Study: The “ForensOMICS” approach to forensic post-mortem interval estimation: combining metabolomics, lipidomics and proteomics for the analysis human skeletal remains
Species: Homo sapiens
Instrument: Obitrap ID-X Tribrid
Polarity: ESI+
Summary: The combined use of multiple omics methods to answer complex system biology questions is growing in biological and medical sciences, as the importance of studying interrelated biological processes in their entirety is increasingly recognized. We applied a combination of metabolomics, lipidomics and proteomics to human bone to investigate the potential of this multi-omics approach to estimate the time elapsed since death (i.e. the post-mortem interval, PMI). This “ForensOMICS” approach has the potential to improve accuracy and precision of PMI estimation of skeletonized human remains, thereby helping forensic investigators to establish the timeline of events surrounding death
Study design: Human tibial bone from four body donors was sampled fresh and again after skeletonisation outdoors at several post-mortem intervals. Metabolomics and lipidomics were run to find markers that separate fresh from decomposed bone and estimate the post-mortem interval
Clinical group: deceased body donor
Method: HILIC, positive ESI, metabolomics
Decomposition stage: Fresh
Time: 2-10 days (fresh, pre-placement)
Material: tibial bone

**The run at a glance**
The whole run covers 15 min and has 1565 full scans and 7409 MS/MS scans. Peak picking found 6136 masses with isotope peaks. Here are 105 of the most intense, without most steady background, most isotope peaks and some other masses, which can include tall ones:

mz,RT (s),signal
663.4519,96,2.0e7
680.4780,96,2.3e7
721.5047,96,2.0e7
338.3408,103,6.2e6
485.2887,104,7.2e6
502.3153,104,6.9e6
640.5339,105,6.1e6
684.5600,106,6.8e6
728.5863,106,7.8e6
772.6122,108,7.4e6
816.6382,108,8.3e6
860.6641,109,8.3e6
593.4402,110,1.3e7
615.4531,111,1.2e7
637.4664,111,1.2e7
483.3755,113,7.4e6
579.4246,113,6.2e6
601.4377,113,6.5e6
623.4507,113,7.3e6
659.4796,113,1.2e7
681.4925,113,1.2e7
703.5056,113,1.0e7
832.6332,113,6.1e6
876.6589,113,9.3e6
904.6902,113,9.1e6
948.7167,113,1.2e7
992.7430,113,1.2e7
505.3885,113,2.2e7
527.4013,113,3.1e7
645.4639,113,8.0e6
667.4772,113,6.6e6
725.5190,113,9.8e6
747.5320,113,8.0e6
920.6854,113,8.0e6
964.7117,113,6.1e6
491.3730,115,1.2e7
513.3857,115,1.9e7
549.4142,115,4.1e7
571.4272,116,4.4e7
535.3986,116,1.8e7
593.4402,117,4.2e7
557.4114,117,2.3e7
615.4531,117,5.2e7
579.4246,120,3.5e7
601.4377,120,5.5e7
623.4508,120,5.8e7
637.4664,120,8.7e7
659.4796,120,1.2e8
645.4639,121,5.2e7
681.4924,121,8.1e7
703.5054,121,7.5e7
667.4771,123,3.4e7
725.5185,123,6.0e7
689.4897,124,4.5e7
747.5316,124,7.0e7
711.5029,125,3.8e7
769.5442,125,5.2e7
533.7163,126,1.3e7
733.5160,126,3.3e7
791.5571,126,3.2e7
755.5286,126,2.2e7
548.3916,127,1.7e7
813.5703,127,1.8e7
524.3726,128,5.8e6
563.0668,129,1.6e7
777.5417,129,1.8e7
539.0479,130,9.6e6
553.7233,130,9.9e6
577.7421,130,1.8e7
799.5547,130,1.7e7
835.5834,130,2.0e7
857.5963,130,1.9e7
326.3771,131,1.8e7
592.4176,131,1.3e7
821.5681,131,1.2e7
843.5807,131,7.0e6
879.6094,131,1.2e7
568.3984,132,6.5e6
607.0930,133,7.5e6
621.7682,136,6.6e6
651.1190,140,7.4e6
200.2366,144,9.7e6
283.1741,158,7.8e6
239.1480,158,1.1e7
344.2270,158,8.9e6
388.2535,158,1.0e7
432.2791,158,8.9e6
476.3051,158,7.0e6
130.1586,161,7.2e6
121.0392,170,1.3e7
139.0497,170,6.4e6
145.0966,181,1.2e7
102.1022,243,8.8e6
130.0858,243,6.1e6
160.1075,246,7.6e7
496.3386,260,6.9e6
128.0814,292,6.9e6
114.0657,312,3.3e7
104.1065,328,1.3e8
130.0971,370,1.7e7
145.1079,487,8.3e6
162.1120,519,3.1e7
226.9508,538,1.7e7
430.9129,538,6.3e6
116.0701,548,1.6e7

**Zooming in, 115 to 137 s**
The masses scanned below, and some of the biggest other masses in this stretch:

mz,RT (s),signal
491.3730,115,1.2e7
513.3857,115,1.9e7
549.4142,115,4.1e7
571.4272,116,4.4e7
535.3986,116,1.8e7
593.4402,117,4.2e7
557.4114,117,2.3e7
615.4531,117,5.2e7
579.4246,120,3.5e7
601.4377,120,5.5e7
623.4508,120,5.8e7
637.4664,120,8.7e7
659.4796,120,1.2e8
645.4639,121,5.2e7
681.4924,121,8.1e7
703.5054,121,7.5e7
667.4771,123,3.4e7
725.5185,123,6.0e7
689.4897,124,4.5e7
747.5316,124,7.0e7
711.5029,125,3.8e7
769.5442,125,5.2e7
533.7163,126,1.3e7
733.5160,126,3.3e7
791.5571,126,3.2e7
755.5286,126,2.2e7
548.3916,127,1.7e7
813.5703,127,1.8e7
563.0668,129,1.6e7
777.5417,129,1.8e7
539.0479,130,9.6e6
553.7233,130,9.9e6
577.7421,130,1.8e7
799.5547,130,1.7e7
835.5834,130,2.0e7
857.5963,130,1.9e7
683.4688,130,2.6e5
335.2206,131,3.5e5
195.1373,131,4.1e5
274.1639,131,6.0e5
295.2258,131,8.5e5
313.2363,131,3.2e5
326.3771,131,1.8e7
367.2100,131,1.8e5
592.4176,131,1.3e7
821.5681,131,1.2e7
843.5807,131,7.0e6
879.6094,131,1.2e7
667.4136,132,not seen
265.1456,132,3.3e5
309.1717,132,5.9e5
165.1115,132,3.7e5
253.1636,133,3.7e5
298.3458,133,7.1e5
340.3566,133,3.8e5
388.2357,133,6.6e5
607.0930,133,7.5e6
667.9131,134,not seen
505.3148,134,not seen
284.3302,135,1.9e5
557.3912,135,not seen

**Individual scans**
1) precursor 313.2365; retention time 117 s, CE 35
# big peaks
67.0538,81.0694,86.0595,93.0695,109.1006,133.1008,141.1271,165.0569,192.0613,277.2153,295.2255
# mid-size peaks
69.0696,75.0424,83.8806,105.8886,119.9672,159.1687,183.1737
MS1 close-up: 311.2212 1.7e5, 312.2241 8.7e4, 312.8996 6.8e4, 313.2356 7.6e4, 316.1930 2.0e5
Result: Likely formula C18H32O4 ([M+H]+, ion C18H33O4+).
Peak assignments:
67.0538: C5H7+
69.0696: C5H9+
81.0694: C6H9+
93.0695: C7H9+
109.1006: C8H13+
133.1008: C10H13+
141.1271: C9H17O+
183.1737: C12H23O+
277.2153: C18H29O2+ (2 H2O lost)
295.2255: C18H31O3+ (H2O lost)

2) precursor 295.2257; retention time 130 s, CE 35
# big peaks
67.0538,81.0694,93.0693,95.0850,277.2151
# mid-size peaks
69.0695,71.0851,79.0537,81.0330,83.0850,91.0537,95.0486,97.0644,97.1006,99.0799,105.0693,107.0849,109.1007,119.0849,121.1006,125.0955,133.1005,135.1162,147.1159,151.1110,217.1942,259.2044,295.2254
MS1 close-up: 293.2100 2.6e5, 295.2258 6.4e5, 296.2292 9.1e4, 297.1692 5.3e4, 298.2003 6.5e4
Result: Ion formula C18H31O3+; adduct and structure open.
Peak assignments:
67.0538: C5H7+
69.0695: C5H9+
71.0851: C5H11+
79.0537: C6H7+
81.0330: C5H5O+
81.0694: C6H9+
83.0850: C6H11+
91.0537: C7H7+
93.0693: C7H9+
95.0486: C6H7O+
95.0850: C7H11+
97.0644: C6H9O+
97.1006: C7H13+
99.0799: C6H11O+
105.0693: C8H9+
107.0849: C8H11+
109.1007: C8H13+
119.0849: C9H11+
121.1006: C9H13+
125.0955: C8H13O+
133.1005: C10H13+
135.1162: C10H15+
147.1159: C11H15+
151.1110: C10H15O+
217.1942: C16H25+ (C2H6O3 lost)
259.2044: C18H27O+ (2 H2O lost)
277.2151: C18H29O2+ (H2O lost)
295.2254: C18H31O3+ (precursor)

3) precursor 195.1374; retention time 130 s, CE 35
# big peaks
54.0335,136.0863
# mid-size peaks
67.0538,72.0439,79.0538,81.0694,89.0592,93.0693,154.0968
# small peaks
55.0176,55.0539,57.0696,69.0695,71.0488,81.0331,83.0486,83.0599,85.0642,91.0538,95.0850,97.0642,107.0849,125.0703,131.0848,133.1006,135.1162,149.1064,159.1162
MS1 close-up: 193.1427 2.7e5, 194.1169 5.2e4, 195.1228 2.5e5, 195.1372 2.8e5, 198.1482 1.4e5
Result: Likely formula C12H18O2 ([M+H]+, ion C12H19O2+). Some main peaks are unassigned, so the spectrum may be mixed.

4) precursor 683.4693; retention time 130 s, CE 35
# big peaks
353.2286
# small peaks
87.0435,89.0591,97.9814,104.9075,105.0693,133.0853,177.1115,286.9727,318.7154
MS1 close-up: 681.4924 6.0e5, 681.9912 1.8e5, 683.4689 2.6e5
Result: Tentative composition C36H68NaO10+.
Peak assignments:
353.2286: C18H34NaO5+

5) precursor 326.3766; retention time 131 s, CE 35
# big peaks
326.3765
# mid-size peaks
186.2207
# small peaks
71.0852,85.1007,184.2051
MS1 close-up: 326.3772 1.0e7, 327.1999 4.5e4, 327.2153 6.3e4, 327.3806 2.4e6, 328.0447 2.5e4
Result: [M]+ of C22H48N; a weak lead is Didecyl-dimethylammonium, CCCCCCCCCC[N+](C)(C)CCCCCCCCCC or something close to it. Class: Organonitrogen compounds.
Peak assignments:
71.0852: C5H11+
85.1007: C6H13+
184.2051: C12H26N+
186.2207: C12H28N+
326.3765: C22H48N+ (precursor)

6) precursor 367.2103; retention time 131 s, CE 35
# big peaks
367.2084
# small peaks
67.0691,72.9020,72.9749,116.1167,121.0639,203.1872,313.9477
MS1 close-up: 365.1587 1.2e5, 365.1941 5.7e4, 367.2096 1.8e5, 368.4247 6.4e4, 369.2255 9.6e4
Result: Tentative composition C20H31O6+. This scan alone may not settle the call.

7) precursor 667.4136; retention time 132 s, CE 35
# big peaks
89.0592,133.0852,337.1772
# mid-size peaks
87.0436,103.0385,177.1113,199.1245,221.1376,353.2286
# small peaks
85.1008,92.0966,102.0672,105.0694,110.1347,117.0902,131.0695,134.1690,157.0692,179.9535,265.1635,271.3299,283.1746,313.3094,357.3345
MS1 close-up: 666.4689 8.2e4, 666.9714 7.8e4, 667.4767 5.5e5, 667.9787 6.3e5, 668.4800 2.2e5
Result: Formula: undetermined. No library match.

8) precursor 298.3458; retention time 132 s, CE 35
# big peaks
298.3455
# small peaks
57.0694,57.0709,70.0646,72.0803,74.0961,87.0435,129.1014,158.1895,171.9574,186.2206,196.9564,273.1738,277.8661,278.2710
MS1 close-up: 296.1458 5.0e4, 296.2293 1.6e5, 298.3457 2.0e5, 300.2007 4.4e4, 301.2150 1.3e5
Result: Ion formula C20H44N+; adduct and structure open. Class: Organonitrogen compounds.
Peak assignments:
57.0694: C4H9+
72.0803: C4H10N+
74.0961: C4H12N+
158.1895: C10H24N+
186.2206: C12H28N+
298.3455: C20H44N+ (precursor)

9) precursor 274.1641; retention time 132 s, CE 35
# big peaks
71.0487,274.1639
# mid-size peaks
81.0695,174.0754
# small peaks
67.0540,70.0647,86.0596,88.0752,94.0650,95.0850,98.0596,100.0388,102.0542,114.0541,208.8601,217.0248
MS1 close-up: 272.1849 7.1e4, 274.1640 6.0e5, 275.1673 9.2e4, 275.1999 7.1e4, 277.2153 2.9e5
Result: Ion formula C13H24NO5+; adduct and structure open.
Peak assignments:
67.0540: C5H7+
70.0647: C4H8N+
71.0487: C4H7O+
81.0695: C6H9+
86.0596: C4H8NO+
88.0752: C4H10NO+
94.0650: C6H8N+
95.0850: C7H11+
98.0596: C5H8NO+
100.0388: C4H6NO2+
102.0542: C4H8NO2+
114.0541: C5H8NO2+
174.0754: C7H12NO4+
274.1639: C13H24NO5+ (precursor)

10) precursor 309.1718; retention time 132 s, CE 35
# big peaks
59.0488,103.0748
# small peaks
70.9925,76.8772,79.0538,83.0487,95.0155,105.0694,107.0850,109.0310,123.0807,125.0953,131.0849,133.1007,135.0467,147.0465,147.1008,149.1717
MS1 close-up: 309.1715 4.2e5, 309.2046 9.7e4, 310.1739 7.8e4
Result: Tentative formulas, best first: C14H29O5S+, score 0.44. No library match.

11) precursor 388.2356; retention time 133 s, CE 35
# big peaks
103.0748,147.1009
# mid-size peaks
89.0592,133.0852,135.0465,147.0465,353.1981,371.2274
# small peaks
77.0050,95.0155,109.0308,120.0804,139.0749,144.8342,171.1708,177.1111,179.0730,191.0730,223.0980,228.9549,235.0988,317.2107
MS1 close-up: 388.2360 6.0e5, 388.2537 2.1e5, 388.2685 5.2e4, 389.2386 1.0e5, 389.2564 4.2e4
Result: Mass differences fit H2O + NH3 to 353.1981. Formula: undetermined. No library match.

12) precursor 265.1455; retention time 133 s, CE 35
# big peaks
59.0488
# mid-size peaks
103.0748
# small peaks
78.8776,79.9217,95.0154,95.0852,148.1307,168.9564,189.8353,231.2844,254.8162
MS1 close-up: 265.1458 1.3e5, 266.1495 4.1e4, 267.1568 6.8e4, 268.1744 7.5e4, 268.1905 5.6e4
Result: Tentative formulas, best first: C12H25O4S+, score 0.47. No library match.

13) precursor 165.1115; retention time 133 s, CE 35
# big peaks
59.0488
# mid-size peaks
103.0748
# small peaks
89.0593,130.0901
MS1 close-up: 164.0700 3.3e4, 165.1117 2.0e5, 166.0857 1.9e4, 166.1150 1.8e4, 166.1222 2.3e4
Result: [M+H]+ of C7H16O4, probably Triethylene glycol monomethyl ether, COCCOCCOCCO.
Structure candidates for C7H16O4 [M+H]+, most likely first:
Triethylene glycol monomethyl ether, COCCOCCOCCO (74%)
not listed (26%)
Peak assignments:
59.0488: C3H7O+
89.0593: C4H9O2+ (C3H8O2 lost)
103.0748: C5H11O2+ (piece *CCOCCOC)

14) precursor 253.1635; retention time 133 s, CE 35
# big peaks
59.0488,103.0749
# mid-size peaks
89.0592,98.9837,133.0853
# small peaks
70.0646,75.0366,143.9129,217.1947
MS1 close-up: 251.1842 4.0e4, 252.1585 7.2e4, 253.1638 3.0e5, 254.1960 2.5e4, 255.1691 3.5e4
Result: 2,5,8,11,14-Pentaoxahexadecan-16-ol, COCCOCCOCCOCCOCCO; C11H24O6, [M+H]+. No standard was run.
Structure candidates for C11H24O6 [M+H]+, most likely first:
2,5,8,11,14-Pentaoxahexadecan-16-ol, COCCOCCOCCOCCOCCO (91%)
not listed (9%)
Peak assignments:
59.0488: C3H7O+
89.0592: C4H9O2+
103.0749: C5H11O2+ (piece *CCOCCOC)
133.0853: C6H13O3+

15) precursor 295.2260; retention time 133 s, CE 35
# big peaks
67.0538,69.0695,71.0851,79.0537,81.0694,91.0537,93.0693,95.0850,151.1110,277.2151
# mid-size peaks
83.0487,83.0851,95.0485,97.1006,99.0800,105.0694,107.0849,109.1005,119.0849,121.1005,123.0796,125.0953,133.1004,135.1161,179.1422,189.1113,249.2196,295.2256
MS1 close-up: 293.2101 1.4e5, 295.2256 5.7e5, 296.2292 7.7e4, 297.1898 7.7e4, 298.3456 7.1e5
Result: Ion formula C18H31O3+; adduct and structure open.
Peak assignments:
67.0538: C5H7+
69.0695: C5H9+
71.0851: C5H11+
79.0537: C6H7+
81.0694: C6H9+
83.0487: C5H7O+
83.0851: C6H11+
91.0537: C7H7+
93.0693: C7H9+
95.0485: C6H7O+
95.0850: C7H11+
97.1006: C7H13+
99.0800: C6H11O+
105.0694: C8H9+
107.0849: C8H11+
109.1005: C8H13+
119.0849: C9H11+
121.1005: C9H13+
123.0796: C8H11O+
125.0953: C8H13O+
133.1004: C10H13+
135.1161: C10H15+
151.1110: C10H15O+
179.1422: C12H19O+
249.2196: C17H29O+ (CH2O2 lost)
277.2151: C18H29O2+ (H2O lost)
295.2256: C18H31O3+ (precursor)

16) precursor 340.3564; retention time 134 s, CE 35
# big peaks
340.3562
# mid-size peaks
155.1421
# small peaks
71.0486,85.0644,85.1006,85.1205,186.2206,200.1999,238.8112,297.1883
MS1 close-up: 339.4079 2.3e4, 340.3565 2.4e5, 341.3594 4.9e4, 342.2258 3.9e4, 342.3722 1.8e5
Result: Ion formula C22H46NO+; adduct and structure open.
Peak assignments:
71.0486: C4H7O+
85.0644: C5H9O+
85.1006: C6H13+
155.1421: C10H19O+
186.2206: C12H28N+
200.1999: C12H26NO+
340.3562: C22H46NO+ (precursor)

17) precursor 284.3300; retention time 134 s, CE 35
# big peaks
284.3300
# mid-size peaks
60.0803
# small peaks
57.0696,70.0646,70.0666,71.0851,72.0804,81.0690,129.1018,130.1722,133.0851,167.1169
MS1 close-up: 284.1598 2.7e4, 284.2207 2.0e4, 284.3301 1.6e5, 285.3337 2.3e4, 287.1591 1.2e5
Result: [M]+ of C19H42N; a weak lead is cetrimonium, CCCCCCCCCCCCCCCC[N+](C)(C)C or something close to it. Class: Organonitrogen compounds.
Peak assignments:
57.0696: C4H9+
60.0803: C3H10N+
71.0851: C5H11+
72.0804: C4H10N+
284.3300: C19H42N+ (precursor)

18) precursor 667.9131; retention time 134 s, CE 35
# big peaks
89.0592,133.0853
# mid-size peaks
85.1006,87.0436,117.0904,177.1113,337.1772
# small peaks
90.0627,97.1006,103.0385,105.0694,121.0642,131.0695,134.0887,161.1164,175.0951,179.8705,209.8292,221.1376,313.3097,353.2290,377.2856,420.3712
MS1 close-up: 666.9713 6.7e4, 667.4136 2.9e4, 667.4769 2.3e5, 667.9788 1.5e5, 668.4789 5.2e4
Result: Formula: undetermined. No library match.

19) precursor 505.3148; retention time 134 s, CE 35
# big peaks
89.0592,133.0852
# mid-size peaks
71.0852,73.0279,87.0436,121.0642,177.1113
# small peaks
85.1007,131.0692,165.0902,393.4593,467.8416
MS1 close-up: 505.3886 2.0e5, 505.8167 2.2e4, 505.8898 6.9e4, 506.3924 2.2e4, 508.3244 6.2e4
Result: Tentative formulas, best first: C29H45O7+, score 0.80. If right, neutral C29H44O7, [M+H]+. Assuming C29H45O7+: peaks explained: 165.0902 C10H13O2+, 131.0692 C6H11O3+, 121.0642 C8H9O+, 87.0436 C4H7O2+, 85.1007 C6H13+, 73.0279 C3H5O2+, 71.0852 C5H11+. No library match.

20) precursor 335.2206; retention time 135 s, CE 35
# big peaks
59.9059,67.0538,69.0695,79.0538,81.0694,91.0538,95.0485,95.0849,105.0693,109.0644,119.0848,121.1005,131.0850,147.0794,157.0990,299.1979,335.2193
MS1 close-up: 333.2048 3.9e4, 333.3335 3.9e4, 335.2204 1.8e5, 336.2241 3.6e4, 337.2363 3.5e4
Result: Ion formula C20H31O4+; adduct and structure open.
Peak assignments:
67.0538: C5H7+
69.0695: C5H9+
79.0538: C6H7+
81.0694: C6H9+
91.0538: C7H7+
95.0485: C6H7O+
95.0849: C7H11+
105.0693: C8H9+
109.0644: C7H9O+
119.0848: C9H11+
121.1005: C9H13+
131.0850: C10H11+
147.0794: C10H11O+
299.1979: C20H27O2+ (2 H2O lost)
335.2193: C20H31O4+ (precursor)

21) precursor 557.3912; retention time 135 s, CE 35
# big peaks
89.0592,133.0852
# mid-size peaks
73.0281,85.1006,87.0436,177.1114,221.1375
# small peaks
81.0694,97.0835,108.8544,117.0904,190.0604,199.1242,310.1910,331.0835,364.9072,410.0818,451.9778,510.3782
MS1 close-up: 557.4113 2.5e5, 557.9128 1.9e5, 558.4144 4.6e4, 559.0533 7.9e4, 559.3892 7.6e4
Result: Formula: undetermined. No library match.

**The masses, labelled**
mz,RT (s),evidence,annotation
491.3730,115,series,"likely a PEG-type polymer or detergent, one of a series with steps of C2H4O"
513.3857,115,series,"likely a PEG-type polymer or detergent, one of a series with steps of C2H4O"
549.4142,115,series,"likely a PEG-type polymer or detergent, one of a series with steps of C2H4O"
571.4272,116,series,"likely a PEG-type polymer or detergent, one of a series with steps of C2H4O"
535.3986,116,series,"likely a PEG-type polymer or detergent, one of a series with steps of C2H4O"
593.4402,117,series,"likely a PEG-type polymer or detergent, one of a series with steps of C2H4O"
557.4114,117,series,"likely a PEG-type polymer or detergent, one of a series with steps of C2H4O"
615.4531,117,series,"likely a PEG-type polymer or detergent, one of a series with steps of C2H4O"
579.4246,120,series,"likely a PEG-type polymer or detergent, one of a series with steps of C2H4O"
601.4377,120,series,"likely a PEG-type polymer or detergent, one of a series with steps of C2H4O"
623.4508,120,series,"likely a PEG-type polymer or detergent, one of a series with steps of C2H4O"
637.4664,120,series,"likely a PEG-type polymer or detergent, one of a series with steps of C2H4O"
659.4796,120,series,"likely a PEG-type polymer or detergent, one of a series with steps of C2H4O"
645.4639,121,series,"likely a PEG-type polymer or detergent, one of a series with steps of C2H4O"
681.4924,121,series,"likely a PEG-type polymer or detergent, one of a series with steps of C2H4O"
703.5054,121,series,"likely a PEG-type polymer or detergent, one of a series with steps of C2H4O"
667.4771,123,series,"likely a PEG-type polymer or detergent, one of a series with steps of C2H4O"
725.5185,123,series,"likely a PEG-type polymer or detergent, one of a series with steps of C2H4O"
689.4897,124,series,"likely a PEG-type polymer or detergent, one of a series with steps of C2H4O"
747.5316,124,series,"likely a PEG-type polymer or detergent, one of a series with steps of C2H4O"
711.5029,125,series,"likely a PEG-type polymer or detergent, one of a series with steps of C2H4O"
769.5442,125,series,"likely a PEG-type polymer or detergent, one of a series with steps of C2H4O"
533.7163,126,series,"likely a PEG-type polymer or detergent, one of a series with steps of C2H4O"
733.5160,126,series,"likely a PEG-type polymer or detergent, one of a series with steps of C2H4O"
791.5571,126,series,"likely a PEG-type polymer or detergent, one of a series with steps of C2H4O"
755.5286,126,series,"likely a PEG-type polymer or detergent, one of a series with steps of C2H4O"
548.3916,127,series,"likely a PEG-type polymer or detergent, one of a series with steps of C2H4O"
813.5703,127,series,"likely a PEG-type polymer or detergent, one of a series with steps of C2H4O"
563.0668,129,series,"likely a PEG-type polymer or detergent, one of a series with steps of C2H4O"
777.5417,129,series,"likely a PEG-type polymer or detergent, one of a series with steps of C2H4O"
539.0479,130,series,"likely a PEG-type polymer or detergent, one of a series with steps of C2H4O"
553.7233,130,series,"likely a PEG-type polymer or detergent, one of a series with steps of C2H4O"
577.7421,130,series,"likely a PEG-type polymer or detergent, one of a series with steps of C2H4O"
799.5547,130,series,"likely a PEG-type polymer or detergent, one of a series with steps of C2H4O"
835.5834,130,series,"likely a PEG-type polymer or detergent, one of a series with steps of C2H4O"
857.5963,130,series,"likely a PEG-type polymer or detergent, one of a series with steps of C2H4O"
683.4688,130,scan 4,tentatively C36H68NaO10+
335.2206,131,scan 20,C20H31O4+
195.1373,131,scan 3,probably C12H18O2 [M+H]+ (the spectrum may be mixed)
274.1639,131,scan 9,C13H24NO5+
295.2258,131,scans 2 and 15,C18H31O3+
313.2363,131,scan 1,probably C18H32O4 [M+H]+
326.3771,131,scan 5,"tentatively Didecyl-dimethylammonium or an isomer, C22H48N [M]+, usually a lab contaminant"
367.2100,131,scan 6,tentatively C20H31O6+
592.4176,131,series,"likely a PEG-type polymer or detergent, one of a series with steps of C2H4O"
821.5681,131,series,"likely a PEG-type polymer or detergent, one of a series with steps of C2H4O"
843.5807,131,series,"likely a PEG-type polymer or detergent, one of a series with steps of C2H4O"
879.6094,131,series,"likely a PEG-type polymer or detergent, one of a series with steps of C2H4O"
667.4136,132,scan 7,no label
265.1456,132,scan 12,no label
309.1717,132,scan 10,no label
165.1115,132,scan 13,"likely Triethylene glycol monomethyl ether, C7H16O4 [M+H]+, usually a lab contaminant"
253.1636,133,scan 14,"2,5,8,11,14-Pentaoxahexadecan-16-ol, C11H24O6 [M+H]+, usually a lab contaminant"
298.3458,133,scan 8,C20H44N+
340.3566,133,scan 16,C22H46NO+
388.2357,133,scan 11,no label
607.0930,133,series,"likely a PEG-type polymer or detergent, one of a series with steps of C2H4O"
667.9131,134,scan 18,no label
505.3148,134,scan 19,no label
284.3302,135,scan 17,"tentatively cetrimonium or an isomer, C19H42N [M]+, usually a lab contaminant"
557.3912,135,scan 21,no label